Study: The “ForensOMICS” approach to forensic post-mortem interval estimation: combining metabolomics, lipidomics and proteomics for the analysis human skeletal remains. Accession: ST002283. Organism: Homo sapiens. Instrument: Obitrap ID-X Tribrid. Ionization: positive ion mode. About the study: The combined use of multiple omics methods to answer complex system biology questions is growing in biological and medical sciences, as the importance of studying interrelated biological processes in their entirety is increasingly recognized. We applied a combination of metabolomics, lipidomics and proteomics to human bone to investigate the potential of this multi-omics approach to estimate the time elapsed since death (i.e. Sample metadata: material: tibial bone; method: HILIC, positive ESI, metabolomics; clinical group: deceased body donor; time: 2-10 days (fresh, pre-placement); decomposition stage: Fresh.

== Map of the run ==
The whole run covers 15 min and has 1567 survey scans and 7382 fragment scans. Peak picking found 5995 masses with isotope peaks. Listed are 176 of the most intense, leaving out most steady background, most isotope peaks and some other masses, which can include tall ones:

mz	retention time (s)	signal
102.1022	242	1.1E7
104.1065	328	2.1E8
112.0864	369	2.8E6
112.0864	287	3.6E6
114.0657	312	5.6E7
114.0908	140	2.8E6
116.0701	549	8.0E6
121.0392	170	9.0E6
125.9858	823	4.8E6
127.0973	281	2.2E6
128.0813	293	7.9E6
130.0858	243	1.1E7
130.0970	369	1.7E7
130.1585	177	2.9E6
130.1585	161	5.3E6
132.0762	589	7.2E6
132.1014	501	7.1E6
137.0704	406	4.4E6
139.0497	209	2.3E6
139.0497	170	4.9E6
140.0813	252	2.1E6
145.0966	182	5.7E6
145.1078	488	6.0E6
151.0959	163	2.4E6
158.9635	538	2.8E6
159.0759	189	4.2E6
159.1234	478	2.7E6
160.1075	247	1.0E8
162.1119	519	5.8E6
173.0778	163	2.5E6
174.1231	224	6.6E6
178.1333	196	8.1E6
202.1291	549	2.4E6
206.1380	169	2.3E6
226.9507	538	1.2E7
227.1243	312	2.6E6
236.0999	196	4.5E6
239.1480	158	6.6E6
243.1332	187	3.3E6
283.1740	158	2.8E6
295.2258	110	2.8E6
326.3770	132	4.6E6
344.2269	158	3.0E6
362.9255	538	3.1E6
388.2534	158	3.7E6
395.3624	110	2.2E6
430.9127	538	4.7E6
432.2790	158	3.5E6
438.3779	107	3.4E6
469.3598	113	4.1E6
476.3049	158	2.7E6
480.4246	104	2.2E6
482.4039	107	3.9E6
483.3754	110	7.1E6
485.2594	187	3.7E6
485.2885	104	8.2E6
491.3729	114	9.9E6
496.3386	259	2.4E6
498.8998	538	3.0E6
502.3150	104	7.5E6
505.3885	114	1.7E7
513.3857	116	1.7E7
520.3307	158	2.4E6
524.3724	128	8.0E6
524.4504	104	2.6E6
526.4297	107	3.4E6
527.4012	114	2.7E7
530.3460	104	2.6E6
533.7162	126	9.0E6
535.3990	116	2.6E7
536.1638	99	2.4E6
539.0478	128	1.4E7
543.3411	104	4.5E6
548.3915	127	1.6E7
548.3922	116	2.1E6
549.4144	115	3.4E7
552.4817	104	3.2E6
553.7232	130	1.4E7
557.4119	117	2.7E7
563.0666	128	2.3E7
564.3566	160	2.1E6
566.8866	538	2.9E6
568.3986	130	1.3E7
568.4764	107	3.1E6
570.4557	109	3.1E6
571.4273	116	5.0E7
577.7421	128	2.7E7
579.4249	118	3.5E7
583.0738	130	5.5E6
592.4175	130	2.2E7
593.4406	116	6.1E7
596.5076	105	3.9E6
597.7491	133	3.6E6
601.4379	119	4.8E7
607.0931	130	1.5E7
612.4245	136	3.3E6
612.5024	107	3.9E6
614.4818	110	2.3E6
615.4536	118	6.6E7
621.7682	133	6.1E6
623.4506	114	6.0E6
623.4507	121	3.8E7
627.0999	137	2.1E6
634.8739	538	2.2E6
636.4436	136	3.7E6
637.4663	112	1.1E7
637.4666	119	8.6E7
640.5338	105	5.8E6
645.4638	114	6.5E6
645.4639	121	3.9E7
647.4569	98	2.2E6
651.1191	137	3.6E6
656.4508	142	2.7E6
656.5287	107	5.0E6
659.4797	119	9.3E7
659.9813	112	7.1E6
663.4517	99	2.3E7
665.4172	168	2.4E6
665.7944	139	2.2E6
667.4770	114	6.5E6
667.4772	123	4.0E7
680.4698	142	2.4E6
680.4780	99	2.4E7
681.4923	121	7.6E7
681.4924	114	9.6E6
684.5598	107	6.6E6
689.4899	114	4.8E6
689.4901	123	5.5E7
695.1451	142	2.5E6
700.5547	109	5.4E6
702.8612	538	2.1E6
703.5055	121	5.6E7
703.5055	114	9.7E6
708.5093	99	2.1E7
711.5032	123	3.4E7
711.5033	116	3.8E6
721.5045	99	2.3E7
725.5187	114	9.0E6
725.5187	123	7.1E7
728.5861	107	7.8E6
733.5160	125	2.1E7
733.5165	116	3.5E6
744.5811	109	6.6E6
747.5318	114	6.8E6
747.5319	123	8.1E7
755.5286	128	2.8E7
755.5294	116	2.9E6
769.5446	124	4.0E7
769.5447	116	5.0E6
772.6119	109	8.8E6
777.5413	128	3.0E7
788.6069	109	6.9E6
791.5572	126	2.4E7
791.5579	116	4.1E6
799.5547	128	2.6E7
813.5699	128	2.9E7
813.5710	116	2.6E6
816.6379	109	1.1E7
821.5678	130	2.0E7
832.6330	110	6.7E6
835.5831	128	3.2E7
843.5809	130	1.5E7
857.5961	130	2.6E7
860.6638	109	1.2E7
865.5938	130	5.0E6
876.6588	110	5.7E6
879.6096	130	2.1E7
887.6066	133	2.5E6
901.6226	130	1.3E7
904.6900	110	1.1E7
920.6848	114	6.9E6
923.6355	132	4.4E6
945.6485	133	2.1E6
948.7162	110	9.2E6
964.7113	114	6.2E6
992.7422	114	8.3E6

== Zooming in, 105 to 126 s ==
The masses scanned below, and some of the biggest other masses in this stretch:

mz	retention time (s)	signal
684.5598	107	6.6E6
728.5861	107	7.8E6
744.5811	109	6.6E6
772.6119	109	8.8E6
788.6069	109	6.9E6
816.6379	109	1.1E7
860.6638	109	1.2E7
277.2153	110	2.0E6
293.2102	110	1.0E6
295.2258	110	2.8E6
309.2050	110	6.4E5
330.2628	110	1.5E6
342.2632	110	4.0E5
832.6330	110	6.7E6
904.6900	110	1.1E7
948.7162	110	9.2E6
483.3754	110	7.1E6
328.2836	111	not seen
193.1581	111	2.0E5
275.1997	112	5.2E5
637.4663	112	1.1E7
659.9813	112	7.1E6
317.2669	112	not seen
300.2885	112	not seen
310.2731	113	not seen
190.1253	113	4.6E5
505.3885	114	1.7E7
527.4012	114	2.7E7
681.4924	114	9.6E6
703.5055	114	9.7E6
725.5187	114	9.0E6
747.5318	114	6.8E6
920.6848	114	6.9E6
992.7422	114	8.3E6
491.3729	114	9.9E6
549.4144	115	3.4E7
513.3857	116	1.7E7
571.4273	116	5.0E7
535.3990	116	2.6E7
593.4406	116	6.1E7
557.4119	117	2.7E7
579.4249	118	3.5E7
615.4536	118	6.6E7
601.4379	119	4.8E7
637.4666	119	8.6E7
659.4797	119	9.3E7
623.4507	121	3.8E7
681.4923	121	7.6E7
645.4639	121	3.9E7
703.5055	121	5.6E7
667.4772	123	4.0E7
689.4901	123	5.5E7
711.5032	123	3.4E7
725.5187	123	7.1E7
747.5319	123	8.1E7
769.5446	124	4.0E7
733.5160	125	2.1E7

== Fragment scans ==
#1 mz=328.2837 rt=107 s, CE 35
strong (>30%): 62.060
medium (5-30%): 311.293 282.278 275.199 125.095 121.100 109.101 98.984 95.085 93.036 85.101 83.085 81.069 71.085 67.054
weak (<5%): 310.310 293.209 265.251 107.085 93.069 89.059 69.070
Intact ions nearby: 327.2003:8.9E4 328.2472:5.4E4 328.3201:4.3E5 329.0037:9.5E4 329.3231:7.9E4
Likely formula C19H37NO3 ([M+H]+, ion C19H38NO3+). Confidence 0.96.
Peak assignments: 282.278: C18H36NO+ (CH2O2 lost); 125.095: C8H13O+; 121.100: C9H13+; 109.101: C8H13+; 95.085: C7H11+; 93.069: C7H9+; 85.101: C6H13+; 83.085: C6H11+; 81.069: C6H9+; 71.085: C5H11+; 69.070: C5H9+; 67.054: C5H7+; 62.060: C2H8NO+

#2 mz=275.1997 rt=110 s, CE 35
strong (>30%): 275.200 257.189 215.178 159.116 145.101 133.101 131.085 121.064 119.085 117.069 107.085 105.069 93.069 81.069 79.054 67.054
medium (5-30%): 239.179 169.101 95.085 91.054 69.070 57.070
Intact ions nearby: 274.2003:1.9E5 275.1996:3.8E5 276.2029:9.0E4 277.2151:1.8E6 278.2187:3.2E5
Ion formula C18H27O2+; adduct and structure open. Confidence 1.00.
Peak assignments: 275.200: C18H27O2+ precursor; 257.189: C18H25O+ (H2O lost); 239.179: C18H23+ (2 H2O lost); 215.178: C16H23+ (C2H4O2 lost); 159.116: C12H15+ (C6H12O2 lost); 145.101: C11H13+ (C7H14O2 lost); 133.101: C10H13+ (C8H14O2 lost); 131.085: C10H11+ (C8H16O2 lost); 121.064: C8H9O+ (C10H18O lost); 119.085: C9H11+ (C9H16O2 lost); 117.069: C9H9+ (C9H18O2 lost); 107.085: C8H11+ (C10H16O2 lost); 105.069: C8H9+ (C10H18O2 lost); 95.085: C7H11+ (C11H16O2 lost); 93.069: C7H9+ (C11H18O2 lost); 91.054: C7H7+ (C11H20O2 lost); 81.069: C6H9+ (C12H18O2 lost); 79.054: C6H7+ (C12H20O2 lost); 69.070: C5H9+; 67.054: C5H7+; 57.070: C4H9+

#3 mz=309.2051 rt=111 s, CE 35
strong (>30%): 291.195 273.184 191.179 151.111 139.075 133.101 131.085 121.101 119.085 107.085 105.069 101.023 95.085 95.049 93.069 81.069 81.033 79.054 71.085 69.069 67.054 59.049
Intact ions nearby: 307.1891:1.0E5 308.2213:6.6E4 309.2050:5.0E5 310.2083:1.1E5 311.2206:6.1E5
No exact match. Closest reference: FA 18:3;O ([M+H]+ 295.2268), shifted by +13.9793 (+O -H2). Formula C18H28O4, [M+H]+. The scaffold is a hypothesis.
Peak assignments: 291.195: C18H27O3+ (H2O lost); 273.184: C18H25O2+ (2 H2O lost); 151.111: C10H15O+ (C8H14O3 lost); 139.075: C8H11O2+ (C10H18O2 lost); 133.101: C10H13+ (C8H16O4 lost); 131.085: C10H11+ (C8H18O4 lost); 121.101: C9H13+ (C9H16O4 lost); 119.085: C9H11+ (C9H18O4 lost); 107.085: C8H11+; 105.069: C8H9+; 95.085: C7H11+; 95.049: C6H7O+; 93.069: C7H9+; 81.069: C6H9+; 81.033: C5H5O+; 79.054: C6H7+; 71.085: C5H11+; 69.069: C5H9+; 67.054: C5H7+

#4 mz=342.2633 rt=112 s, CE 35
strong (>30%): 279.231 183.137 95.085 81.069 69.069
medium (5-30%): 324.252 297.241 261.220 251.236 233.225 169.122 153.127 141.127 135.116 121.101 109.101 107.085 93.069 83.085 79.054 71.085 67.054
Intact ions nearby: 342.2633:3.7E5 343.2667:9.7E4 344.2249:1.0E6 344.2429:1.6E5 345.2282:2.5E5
Ion formula C19H36NO4+; adduct and structure open. Confidence 0.99.
Peak assignments: 324.252: C19H34NO3+ (H2O lost); 297.241: C18H33O3+ (CH3NO lost); 279.231: C18H31O2+ (CH5NO2 lost); 261.220: C18H29O+; 251.236: C17H31O+ (C2H5NO3 lost); 233.225: C17H29+ (C2H7NO4 lost); 183.137: C11H19O2+ (C8H17NO2 lost); 169.122: C10H17O2+ (C9H19NO2 lost); 153.127: C10H17O+ (C9H19NO3 lost); 141.127: C9H17O+; 135.116: C10H15+; 121.101: C9H13+; 109.101: C8H13+; 107.085: C8H11+; 95.085: C7H11+; 93.069: C7H9+; 83.085: C6H11+; 81.069: C6H9+; 79.054: C6H7+; 71.085: C5H11+; 69.069: C5H9+; 67.054: C5H7+

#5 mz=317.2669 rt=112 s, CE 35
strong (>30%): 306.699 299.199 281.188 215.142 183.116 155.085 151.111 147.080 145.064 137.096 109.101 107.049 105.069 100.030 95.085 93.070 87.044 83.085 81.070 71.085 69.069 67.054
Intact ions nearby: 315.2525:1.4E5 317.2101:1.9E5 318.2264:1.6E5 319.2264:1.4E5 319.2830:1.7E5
Likely formula C18H36O4 ([M+H]+, ion C18H37O4+). This scan alone may not settle the call. Confidence 0.89.
Peak assignments: 151.111: C10H15O+; 137.096: C9H13O+; 109.101: C8H13+; 107.049: C7H7O+; 105.069: C8H9+; 95.085: C7H11+; 93.070: C7H9+; 87.044: C4H7O2+; 83.085: C6H11+; 81.070: C6H9+; 71.085: C5H11+; 69.069: C5H9+; 67.054: C5H7+
Structure candidates for C18H36O4 [M+H]+, most likely first: 9,10-Dihydroxystearic acid, CCCCCCCCC(O)C(O)CCCCCCCC(=O)O (0.33); none of these (0.67)

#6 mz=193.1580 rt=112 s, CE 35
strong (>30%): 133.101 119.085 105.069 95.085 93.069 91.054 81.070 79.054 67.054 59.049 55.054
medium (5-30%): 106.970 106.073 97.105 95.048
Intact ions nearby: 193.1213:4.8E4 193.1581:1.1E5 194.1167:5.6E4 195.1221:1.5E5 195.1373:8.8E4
Ion formula C13H21O+; adduct and structure open. Confidence 0.99.
Peak assignments: 133.101: C10H13+ (C3H8O lost); 119.085: C9H11+ (C4H10O lost); 105.069: C8H9+ (C5H12O lost); 95.085: C7H11+ (C6H10O lost); 95.048: C6H7O+ (C7H14 lost); 93.069: C7H9+ (C6H12O lost); 91.054: C7H7+ (C6H14O lost); 81.070: C6H9+ (C7H12O lost); 79.054: C6H7+ (C7H14O lost); 67.054: C5H7+ (C8H14O lost); 59.049: C3H7O+ (C10H14 lost); 55.054: C4H7+ (C9H14O lost)

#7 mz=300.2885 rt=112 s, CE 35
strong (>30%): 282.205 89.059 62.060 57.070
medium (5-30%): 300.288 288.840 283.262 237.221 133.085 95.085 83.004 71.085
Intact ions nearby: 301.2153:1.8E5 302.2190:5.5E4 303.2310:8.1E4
Fragments are those of a N-acylethanolamine. Mass fits NAE 16:0, C18H37NO2, as [M+H]+. The spectrum gives chain length, not branching or attachment site.
Peak assignments: 300.288: C18H38NO2+ precursor; 283.262: C18H35O2+ (NH3 lost); 237.221: C16H29O+; 95.085: C7H11+; 71.085: C5H11+; 62.060: C2H8NO+; 57.070: C4H9+

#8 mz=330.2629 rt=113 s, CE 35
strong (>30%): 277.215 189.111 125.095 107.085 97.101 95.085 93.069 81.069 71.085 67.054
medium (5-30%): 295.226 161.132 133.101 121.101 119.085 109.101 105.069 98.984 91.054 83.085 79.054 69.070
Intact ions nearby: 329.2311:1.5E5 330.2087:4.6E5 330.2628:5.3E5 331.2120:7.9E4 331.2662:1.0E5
Ion formula C18H36NO4+; adduct and structure open. Confidence 1.00.
Peak assignments: 295.226: C18H31O3+ (H2O + NH3 lost); 277.215: C18H29O2+ (2 H2O + NH3 lost); 189.111: C9H17O4+ (C9H19N lost); 161.132: C12H17+; 133.101: C10H13+; 125.095: C8H13O+; 121.101: C9H13+; 119.085: C9H11+; 109.101: C8H13+; 107.085: C8H11+; 105.069: C8H9+; 97.101: C7H13+; 95.085: C7H11+; 93.069: C7H9+; 91.054: C7H7+; 83.085: C6H11+; 81.069: C6H9+; 79.054: C6H7+; 71.085: C5H11+; 69.070: C5H9+; 67.054: C5H7+

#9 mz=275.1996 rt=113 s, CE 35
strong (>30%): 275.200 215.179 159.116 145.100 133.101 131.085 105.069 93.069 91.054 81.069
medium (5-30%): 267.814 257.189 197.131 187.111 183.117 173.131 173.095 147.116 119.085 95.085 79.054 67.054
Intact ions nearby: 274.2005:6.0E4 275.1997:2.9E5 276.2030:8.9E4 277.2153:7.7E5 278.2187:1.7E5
Ion formula C18H27O2+; adduct and structure open. Confidence 1.00.
Peak assignments: 275.200: C18H27O2+ precursor; 257.189: C18H25O+ (H2O lost); 215.179: C16H23+ (C2H4O2 lost); 197.131: C15H17+; 187.111: C13H15O+ (C5H12O lost); 173.131: C13H17+ (C5H10O2 lost); 173.095: C12H13O+ (C6H14O lost); 159.116: C12H15+ (C6H12O2 lost); 147.116: C11H15+ (C7H12O2 lost); 145.100: C11H13+ (C7H14O2 lost); 133.101: C10H13+ (C8H14O2 lost); 131.085: C10H11+ (C8H16O2 lost); 119.085: C9H11+ (C9H16O2 lost); 105.069: C8H9+ (C10H18O2 lost); 95.085: C7H11+ (C11H16O2 lost); 93.069: C7H9+ (C11H18O2 lost); 91.054: C7H7+ (C11H20O2 lost); 81.069: C6H9+ (C12H18O2 lost); 79.054: C6H7+ (C12H20O2 lost); 67.054: C5H7+

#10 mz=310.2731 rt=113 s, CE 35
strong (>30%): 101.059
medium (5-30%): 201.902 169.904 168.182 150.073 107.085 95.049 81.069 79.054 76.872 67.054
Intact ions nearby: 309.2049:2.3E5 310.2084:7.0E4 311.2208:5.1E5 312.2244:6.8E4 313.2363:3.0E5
Ion formula C19H36NO2+; adduct and structure open. Confidence 1.00.
Peak assignments: 107.085: C8H11+; 101.059: C5H9O2+; 95.049: C6H7O+; 81.069: C6H9+; 79.054: C6H7+; 67.054: C5H7+

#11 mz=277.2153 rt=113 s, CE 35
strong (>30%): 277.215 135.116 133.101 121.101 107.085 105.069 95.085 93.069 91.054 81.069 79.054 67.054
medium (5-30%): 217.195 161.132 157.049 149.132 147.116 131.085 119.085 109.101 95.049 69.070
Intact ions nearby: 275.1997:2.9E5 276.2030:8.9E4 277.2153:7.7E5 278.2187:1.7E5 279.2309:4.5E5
Comes out with scan 8, and together they fit one molecule, C18H32O4, as [M+NH4]+ there and [M+H-2H2O]+ here. That would make the ion C18H29O2+.
Peak assignments: 277.215: C18H29O2+ precursor; 217.195: C16H25+ (C2H4O2 lost); 161.132: C12H17+ (C6H12O2 lost); 149.132: C11H17+ (C7H12O2 lost); 147.116: C11H15+ (C7H14O2 lost); 135.116: C10H15+ (C8H14O2 lost); 133.101: C10H13+ (C8H16O2 lost); 131.085: C10H11+ (C8H18O2 lost); 121.101: C9H13+ (C9H16O2 lost); 119.085: C9H11+ (C9H18O2 lost); 109.101: C8H13+ (C10H16O2 lost); 107.085: C8H11+ (C10H18O2 lost); 105.069: C8H9+ (C10H20O2 lost); 95.085: C7H11+ (C11H18O2 lost); 95.049: C6H7O+ (C12H22O lost); 93.069: C7H9+ (C11H20O2 lost); 91.054: C7H7+ (C11H22O2 lost); 81.069: C6H9+ (C12H20O2 lost); 79.054: C6H7+ (C12H22O2 lost); 69.070: C5H9+; 67.054: C5H7+

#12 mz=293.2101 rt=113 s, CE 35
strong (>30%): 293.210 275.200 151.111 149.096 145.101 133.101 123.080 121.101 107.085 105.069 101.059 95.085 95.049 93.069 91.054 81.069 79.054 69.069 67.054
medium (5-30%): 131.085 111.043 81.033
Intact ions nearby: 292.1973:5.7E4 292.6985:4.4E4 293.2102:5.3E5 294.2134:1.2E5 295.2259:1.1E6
Ion formula C18H29O3+; adduct and structure open. Confidence 1.00.
Peak assignments: 293.210: C18H29O3+ precursor; 275.200: C18H27O2+ (H2O lost); 151.111: C10H15O+ (C8H14O2 lost); 149.096: C10H13O+ (C8H16O2 lost); 145.101: C11H13+ (C7H16O3 lost); 133.101: C10H13+ (C8H16O3 lost); 131.085: C10H11+ (C8H18O3 lost); 123.080: C8H11O+ (C10H18O2 lost); 121.101: C9H13+ (C9H16O3 lost); 111.043: C6H7O2+ (C12H22O lost); 107.085: C8H11+ (C10H18O3 lost); 105.069: C8H9+ (C10H20O3 lost); 101.059: C5H9O2+ (C13H20O lost); 95.085: C7H11+ (C11H18O3 lost); 95.049: C6H7O+ (C12H22O2 lost); 93.069: C7H9+; 91.054: C7H7+; 81.069: C6H9+; 81.033: C5H5O+; 79.054: C6H7+; 69.069: C5H9+; 67.054: C5H7+

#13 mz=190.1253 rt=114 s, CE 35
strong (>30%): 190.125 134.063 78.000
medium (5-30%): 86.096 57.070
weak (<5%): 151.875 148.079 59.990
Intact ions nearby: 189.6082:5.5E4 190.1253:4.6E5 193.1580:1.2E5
Likely formula C9H19NOS ([M+H]+, ion C9H20NOS+). Confidence 0.87.
Peak assignments: 190.125: C9H20NOS+ precursor; 148.079: C6H14NOS+ (C3H6 lost); 134.063: C5H12NOS+ (C4H8 lost); 86.096: C5H12N+ (C4H8OS lost); 78.000: CH4NOS+ (C8H16 lost); 59.990: CH2NS+ (C8H18O lost); 57.070: C4H9+ (C5H11NOS lost)

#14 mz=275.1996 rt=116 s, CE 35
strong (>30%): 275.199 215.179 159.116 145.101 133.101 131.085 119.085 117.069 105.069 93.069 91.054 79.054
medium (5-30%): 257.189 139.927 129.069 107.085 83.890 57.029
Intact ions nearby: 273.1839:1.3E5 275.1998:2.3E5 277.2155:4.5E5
Comes out with scan 12, whose fragments include this mass, so it may be a piece formed before the scan. Going by this scan only: Ion formula C18H27O2+; adduct and structure open. Possibly formed in the source. Confidence 1.00.
Peak assignments: 275.199: C18H27O2+ precursor; 257.189: C18H25O+ (H2O lost); 215.179: C16H23+ (C2H4O2 lost); 159.116: C12H15+ (C6H12O2 lost); 145.101: C11H13+ (C7H14O2 lost); 133.101: C10H13+ (C8H14O2 lost); 131.085: C10H11+ (C8H16O2 lost); 129.069: C10H9+ (C8H18O2 lost); 119.085: C9H11+ (C9H16O2 lost); 117.069: C9H9+ (C9H18O2 lost); 107.085: C8H11+ (C10H16O2 lost); 105.069: C8H9+ (C10H18O2 lost); 93.069: C7H9+ (C11H18O2 lost); 91.054: C7H7+ (C11H20O2 lost); 79.054: C6H7+ (C12H20O2 lost)

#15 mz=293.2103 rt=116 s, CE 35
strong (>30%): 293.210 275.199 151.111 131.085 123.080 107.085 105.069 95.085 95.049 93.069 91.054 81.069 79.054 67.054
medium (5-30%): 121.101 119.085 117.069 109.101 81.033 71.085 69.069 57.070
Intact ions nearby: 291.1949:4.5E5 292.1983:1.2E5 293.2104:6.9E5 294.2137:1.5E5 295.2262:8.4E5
Ion formula C18H29O3+; adduct and structure open. Confidence 0.99.
Peak assignments: 293.210: C18H29O3+ precursor; 275.199: C18H27O2+ (H2O lost); 151.111: C10H15O+ (C8H14O2 lost); 131.085: C10H11+ (C8H18O3 lost); 123.080: C8H11O+ (C10H18O2 lost); 121.101: C9H13+ (C9H16O3 lost); 119.085: C9H11+ (C9H18O3 lost); 117.069: C9H9+ (C9H20O3 lost); 109.101: C8H13+ (C10H16O3 lost); 107.085: C8H11+ (C10H18O3 lost); 105.069: C8H9+ (C10H20O3 lost); 95.085: C7H11+ (C11H18O3 lost); 95.049: C6H7O+ (C12H22O2 lost); 93.069: C7H9+; 91.054: C7H7+; 81.069: C6H9+; 81.033: C5H5O+; 79.054: C6H7+; 71.085: C5H11+; 69.069: C5H9+; 67.054: C5H7+; 57.070: C4H9+

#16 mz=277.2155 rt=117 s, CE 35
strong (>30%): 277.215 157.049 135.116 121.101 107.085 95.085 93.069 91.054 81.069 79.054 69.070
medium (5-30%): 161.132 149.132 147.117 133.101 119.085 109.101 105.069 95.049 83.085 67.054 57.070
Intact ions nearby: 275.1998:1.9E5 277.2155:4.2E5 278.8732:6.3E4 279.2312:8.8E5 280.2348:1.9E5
Comes out with scan 8, and together they fit one molecule, C18H32O4, as [M+NH4]+ there and [M+H-2H2O]+ here. So this ion is probably C18H29O2+.
Peak assignments: 277.215: C18H29O2+ precursor; 161.132: C12H17+ (C6H12O2 lost); 149.132: C11H17+ (C7H12O2 lost); 147.117: C11H15+ (C7H14O2 lost); 135.116: C10H15+ (C8H14O2 lost); 133.101: C10H13+ (C8H16O2 lost); 121.101: C9H13+ (C9H16O2 lost); 119.085: C9H11+ (C9H18O2 lost); 109.101: C8H13+ (C10H16O2 lost); 107.085: C8H11+ (C10H18O2 lost); 105.069: C8H9+ (C10H20O2 lost); 95.085: C7H11+ (C11H18O2 lost); 95.049: C6H7O+ (C12H22O lost); 93.069: C7H9+ (C11H20O2 lost); 91.054: C7H7+ (C11H22O2 lost); 83.085: C6H11+ (C12H18O2 lost); 81.069: C6H9+ (C12H20O2 lost); 79.054: C6H7+ (C12H22O2 lost); 69.070: C5H9+; 67.054: C5H7+; 57.070: C4H9+

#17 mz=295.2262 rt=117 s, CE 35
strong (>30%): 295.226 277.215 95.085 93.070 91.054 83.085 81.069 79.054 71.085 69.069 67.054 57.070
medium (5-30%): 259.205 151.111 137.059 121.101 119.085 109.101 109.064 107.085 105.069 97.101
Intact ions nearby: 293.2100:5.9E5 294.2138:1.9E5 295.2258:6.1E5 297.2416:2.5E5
Comes out with scan 8, and the two masses fit one molecule, C18H32O4, as [M+NH4]+ there and [M+H-H2O]+ here. So this ion is probably C18H31O3+.
Peak assignments: 295.226: C18H31O3+ precursor; 277.215: C18H29O2+ (H2O lost); 259.205: C18H27O+ (2 H2O lost); 151.111: C10H15O+ (C8H16O2 lost); 137.059: C8H9O2+ (C10H22O lost); 121.101: C9H13+ (C9H18O3 lost); 119.085: C9H11+ (C9H20O3 lost); 109.101: C8H13+ (C10H18O3 lost); 109.064: C7H9O+ (C11H22O2 lost); 107.085: C8H11+ (C10H20O3 lost); 105.069: C8H9+ (C10H22O3 lost); 97.101: C7H13+ (C11H18O3 lost); 95.085: C7H11+; 93.070: C7H9+; 91.054: C7H7+; 83.085: C6H11+; 81.069: C6H9+; 79.054: C6H7+; 71.085: C5H11+; 69.069: C5H9+; 67.054: C5H7+; 57.070: C4H9+

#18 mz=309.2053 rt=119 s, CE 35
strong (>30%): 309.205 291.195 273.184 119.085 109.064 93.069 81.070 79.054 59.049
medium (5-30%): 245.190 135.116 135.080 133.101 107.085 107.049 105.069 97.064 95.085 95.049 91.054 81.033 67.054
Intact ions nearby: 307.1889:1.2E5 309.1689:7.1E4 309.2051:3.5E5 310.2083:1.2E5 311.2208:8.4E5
Ion formula C18H29O4+; adduct and structure open. Confidence 1.00.
Peak assignments: 309.205: C18H29O4+ precursor; 291.195: C18H27O3+ (H2O lost); 273.184: C18H25O2+ (2 H2O lost); 245.190: C17H25O+ (CH2O2 + H2O lost); 135.116: C10H15+ (C8H14O4 lost); 135.080: C9H11O+ (C9H18O3 lost); 133.101: C10H13+ (C8H16O4 lost); 119.085: C9H11+ (C9H18O4 lost); 109.064: C7H9O+; 107.085: C8H11+; 107.049: C7H7O+; 105.069: C8H9+; 97.064: C6H9O+; 95.085: C7H11+; 95.049: C6H7O+; 93.069: C7H9+; 91.054: C7H7+; 81.070: C6H9+; 81.033: C5H5O+; 79.054: C6H7+; 67.054: C5H7+; 59.049: C3H7O+

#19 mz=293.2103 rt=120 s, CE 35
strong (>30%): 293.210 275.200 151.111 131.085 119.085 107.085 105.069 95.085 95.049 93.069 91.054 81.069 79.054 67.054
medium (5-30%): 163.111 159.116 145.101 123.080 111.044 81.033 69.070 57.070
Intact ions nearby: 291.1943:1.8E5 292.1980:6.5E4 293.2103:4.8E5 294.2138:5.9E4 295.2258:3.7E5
Ion formula C18H29O3+; adduct and structure open. Confidence 1.00.
Peak assignments: 293.210: C18H29O3+ precursor; 275.200: C18H27O2+ (H2O lost); 163.111: C11H15O+ (C7H14O2 lost); 159.116: C12H15+ (C6H14O3 lost); 151.111: C10H15O+ (C8H14O2 lost); 145.101: C11H13+ (C7H16O3 lost); 131.085: C10H11+ (C8H18O3 lost); 123.080: C8H11O+ (C10H18O2 lost); 119.085: C9H11+ (C9H18O3 lost); 111.044: C6H7O2+ (C12H22O lost); 107.085: C8H11+ (C10H18O3 lost); 105.069: C8H9+ (C10H20O3 lost); 95.085: C7H11+ (C11H18O3 lost); 95.049: C6H7O+ (C12H22O2 lost); 93.069: C7H9+; 91.054: C7H7+; 81.069: C6H9+; 81.033: C5H5O+; 79.054: C6H7+; 69.070: C5H9+; 67.054: C5H7+; 57.070: C4H9+

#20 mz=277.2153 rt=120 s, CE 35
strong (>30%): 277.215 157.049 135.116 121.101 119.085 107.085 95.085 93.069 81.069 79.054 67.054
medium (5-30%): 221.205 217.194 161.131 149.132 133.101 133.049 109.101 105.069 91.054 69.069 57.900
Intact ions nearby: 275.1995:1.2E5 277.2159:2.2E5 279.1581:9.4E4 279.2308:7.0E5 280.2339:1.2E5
Elutes with scan 8, and the two masses fit one molecule, C18H32O4, as [M+NH4]+ there and [M+H-2H2O]+ here. The ion is then C18H29O2+.
Peak assignments: 277.215: C18H29O2+ precursor; 217.194: C16H25+ (C2H4O2 lost); 161.131: C12H17+ (C6H12O2 lost); 149.132: C11H17+ (C7H12O2 lost); 135.116: C10H15+ (C8H14O2 lost); 133.101: C10H13+ (C8H16O2 lost); 121.101: C9H13+ (C9H16O2 lost); 119.085: C9H11+ (C9H18O2 lost); 109.101: C8H13+ (C10H16O2 lost); 107.085: C8H11+ (C10H18O2 lost); 105.069: C8H9+ (C10H20O2 lost); 95.085: C7H11+ (C11H18O2 lost); 93.069: C7H9+ (C11H20O2 lost); 91.054: C7H7+ (C11H22O2 lost); 81.069: C6H9+ (C12H20O2 lost); 79.054: C6H7+ (C12H22O2 lost); 69.069: C5H9+; 67.054: C5H7+

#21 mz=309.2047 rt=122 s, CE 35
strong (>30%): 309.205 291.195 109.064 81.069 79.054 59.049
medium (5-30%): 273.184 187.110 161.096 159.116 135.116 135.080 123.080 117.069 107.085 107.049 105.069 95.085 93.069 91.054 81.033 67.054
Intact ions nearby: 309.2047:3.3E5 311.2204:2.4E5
Ion formula C18H29O4+; adduct and structure open. Confidence 1.00.
Peak assignments: 309.205: C18H29O4+ precursor; 291.195: C18H27O3+ (H2O lost); 273.184: C18H25O2+ (2 H2O lost); 161.096: C11H13O+ (C7H16O3 lost); 159.116: C12H15+ (C6H14O4 lost); 135.116: C10H15+ (C8H14O4 lost); 135.080: C9H11O+ (C9H18O3 lost); 123.080: C8H11O+ (C10H18O3 lost); 117.069: C9H9+ (C9H20O4 lost); 109.064: C7H9O+; 107.085: C8H11+; 107.049: C7H7O+; 105.069: C8H9+; 95.085: C7H11+; 93.069: C7H9+; 91.054: C7H7+; 81.069: C6H9+; 81.033: C5H5O+; 79.054: C6H7+; 67.054: C5H7+; 59.049: C3H7O+

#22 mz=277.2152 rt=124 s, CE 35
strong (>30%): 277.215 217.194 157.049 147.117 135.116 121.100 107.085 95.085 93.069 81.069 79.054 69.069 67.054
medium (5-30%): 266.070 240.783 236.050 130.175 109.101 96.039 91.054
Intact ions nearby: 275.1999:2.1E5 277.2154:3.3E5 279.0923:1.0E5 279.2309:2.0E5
Elutes with scan 8, and together they fit one molecule, C18H32O4, as [M+NH4]+ there and [M+H-2H2O]+ here. That would make the ion C18H29O2+.
Peak assignments: 277.215: C18H29O2+ precursor; 217.194: C16H25+ (C2H4O2 lost); 147.117: C11H15+ (C7H14O2 lost); 135.116: C10H15+ (C8H14O2 lost); 121.100: C9H13+ (C9H16O2 lost); 109.101: C8H13+ (C10H16O2 lost); 107.085: C8H11+ (C10H18O2 lost); 95.085: C7H11+ (C11H18O2 lost); 93.069: C7H9+ (C11H20O2 lost); 91.054: C7H7+ (C11H22O2 lost); 81.069: C6H9+ (C12H20O2 lost); 79.054: C6H7+ (C12H22O2 lost); 69.069: C5H9+; 67.054: C5H7+

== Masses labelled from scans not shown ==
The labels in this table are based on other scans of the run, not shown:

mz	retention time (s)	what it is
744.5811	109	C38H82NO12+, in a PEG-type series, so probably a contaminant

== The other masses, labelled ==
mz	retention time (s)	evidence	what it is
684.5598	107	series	probably a PEG-type polymer or detergent, in a series 44.026 Da apart in neutral mass
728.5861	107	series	probably a PEG-type polymer or detergent, in a series 44.026 Da apart in neutral mass
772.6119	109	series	probably a PEG-type polymer or detergent, in a series 44.026 Da apart in neutral mass
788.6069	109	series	probably a PEG-type polymer or detergent, in a series 44.026 Da apart in neutral mass
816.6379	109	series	probably a PEG-type polymer or detergent, in a series 44.026 Da apart in neutral mass
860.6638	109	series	probably a PEG-type polymer or detergent, in a series 44.026 Da apart in neutral mass
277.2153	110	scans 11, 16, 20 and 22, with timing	C18H29O2+, probably an in-source fragment of the molecule that gives 295.2258 (C18H31O3+)
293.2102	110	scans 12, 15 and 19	C18H29O3+
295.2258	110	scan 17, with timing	probably [M+H-H2O]+ of the molecule that gives 330.2628 (C18H32O4)
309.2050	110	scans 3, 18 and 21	probably C18H28O4 [M+H]+
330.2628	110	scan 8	C18H36NO4+, which with 295.2258 fits [M+NH4]+ of C18H32O4
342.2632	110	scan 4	C19H36NO4+
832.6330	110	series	probably a PEG-type polymer or detergent, in a series 44.026 Da apart in neutral mass
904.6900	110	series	probably a PEG-type polymer or detergent, in a series 44.026 Da apart in neutral mass
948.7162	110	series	probably a PEG-type polymer or detergent, in a series 44.026 Da apart in neutral mass
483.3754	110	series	probably a PEG-type polymer or detergent, in a series 44.026 Da apart in neutral mass
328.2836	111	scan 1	probably C19H37NO3 [M+H]+ (not in the survey scan, so doubtful)
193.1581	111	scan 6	C13H21O+
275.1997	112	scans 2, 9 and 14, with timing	C18H27O2+, probably an in-source fragment of the molecule that gives 293.2102 (C18H29O3+)
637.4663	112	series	probably a PEG-type polymer or detergent, in a series 44.026 Da apart in neutral mass
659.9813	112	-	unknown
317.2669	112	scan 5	probably C18H36O4 [M+H]+ (not in the survey scan, so doubtful)
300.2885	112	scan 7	NAE 16:0, C18H37NO2 [M+H]+ (not in the survey scan, so doubtful)
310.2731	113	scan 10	C19H36NO2+ (not in the survey scan, so doubtful)
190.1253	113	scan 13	probably C9H19NOS [M+H]+
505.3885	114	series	probably a PEG-type polymer or detergent, in a series 44.026 Da apart in neutral mass
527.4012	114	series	probably a PEG-type polymer or detergent, in a series 44.026 Da apart in neutral mass
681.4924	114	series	probably a PEG-type polymer or detergent, in a series 44.026 Da apart in neutral mass
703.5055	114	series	probably a PEG-type polymer or detergent, in a series 44.026 Da apart in neutral mass
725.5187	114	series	probably a PEG-type polymer or detergent, in a series 44.026 Da apart in neutral mass
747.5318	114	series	probably a PEG-type polymer or detergent, in a series 44.026 Da apart in neutral mass
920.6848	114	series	probably a PEG-type polymer or detergent, in a series 44.026 Da apart in neutral mass
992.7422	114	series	probably a PEG-type polymer or detergent, in a series 44.026 Da apart in neutral mass
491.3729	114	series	probably a PEG-type polymer or detergent, in a series 44.026 Da apart in neutral mass
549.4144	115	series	probably a PEG-type polymer or detergent, in a series 44.026 Da apart in neutral mass
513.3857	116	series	probably a PEG-type polymer or detergent, in a series 44.026 Da apart in neutral mass
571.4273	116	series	probably a PEG-type polymer or detergent, in a series 44.026 Da apart in neutral mass
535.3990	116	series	probably a PEG-type polymer or detergent, in a series 44.026 Da apart in neutral mass
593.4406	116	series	probably a PEG-type polymer or detergent, in a series 44.026 Da apart in neutral mass
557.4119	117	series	probably a PEG-type polymer or detergent, in a series 44.026 Da apart in neutral mass
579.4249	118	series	probably a PEG-type polymer or detergent, in a series 44.026 Da apart in neutral mass
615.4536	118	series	probably a PEG-type polymer or detergent, in a series 44.026 Da apart in neutral mass
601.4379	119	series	probably a PEG-type polymer or detergent, in a series 44.026 Da apart in neutral mass
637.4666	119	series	probably a PEG-type polymer or detergent, in a series 44.026 Da apart in neutral mass
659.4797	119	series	probably a PEG-type polymer or detergent, in a series 44.026 Da apart in neutral mass
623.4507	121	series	probably a PEG-type polymer or detergent, in a series 44.026 Da apart in neutral mass
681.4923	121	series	probably a PEG-type polymer or detergent, in a series 44.026 Da apart in neutral mass
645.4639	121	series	probably a PEG-type polymer or detergent, in a series 44.026 Da apart in neutral mass
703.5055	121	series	probably a PEG-type polymer or detergent, in a series 44.026 Da apart in neutral mass
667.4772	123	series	probably a PEG-type polymer or detergent, in a series 44.026 Da apart in neutral mass
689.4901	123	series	probably a PEG-type polymer or detergent, in a series 44.026 Da apart in neutral mass
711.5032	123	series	probably a PEG-type polymer or detergent, in a series 44.026 Da apart in neutral mass
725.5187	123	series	probably a PEG-type polymer or detergent, in a series 44.026 Da apart in neutral mass
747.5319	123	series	probably a PEG-type polymer or detergent, in a series 44.026 Da apart in neutral mass
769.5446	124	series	probably a PEG-type polymer or detergent, in a series 44.026 Da apart in neutral mass
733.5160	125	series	probably a PEG-type polymer or detergent, in a series 44.026 Da apart in neutral mass

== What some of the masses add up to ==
- At 110 s, 2 masses probably come from one molecule, C18H32O4: 330.2628 [M+NH4]+ and 295.2258 [M+H-H2O]+.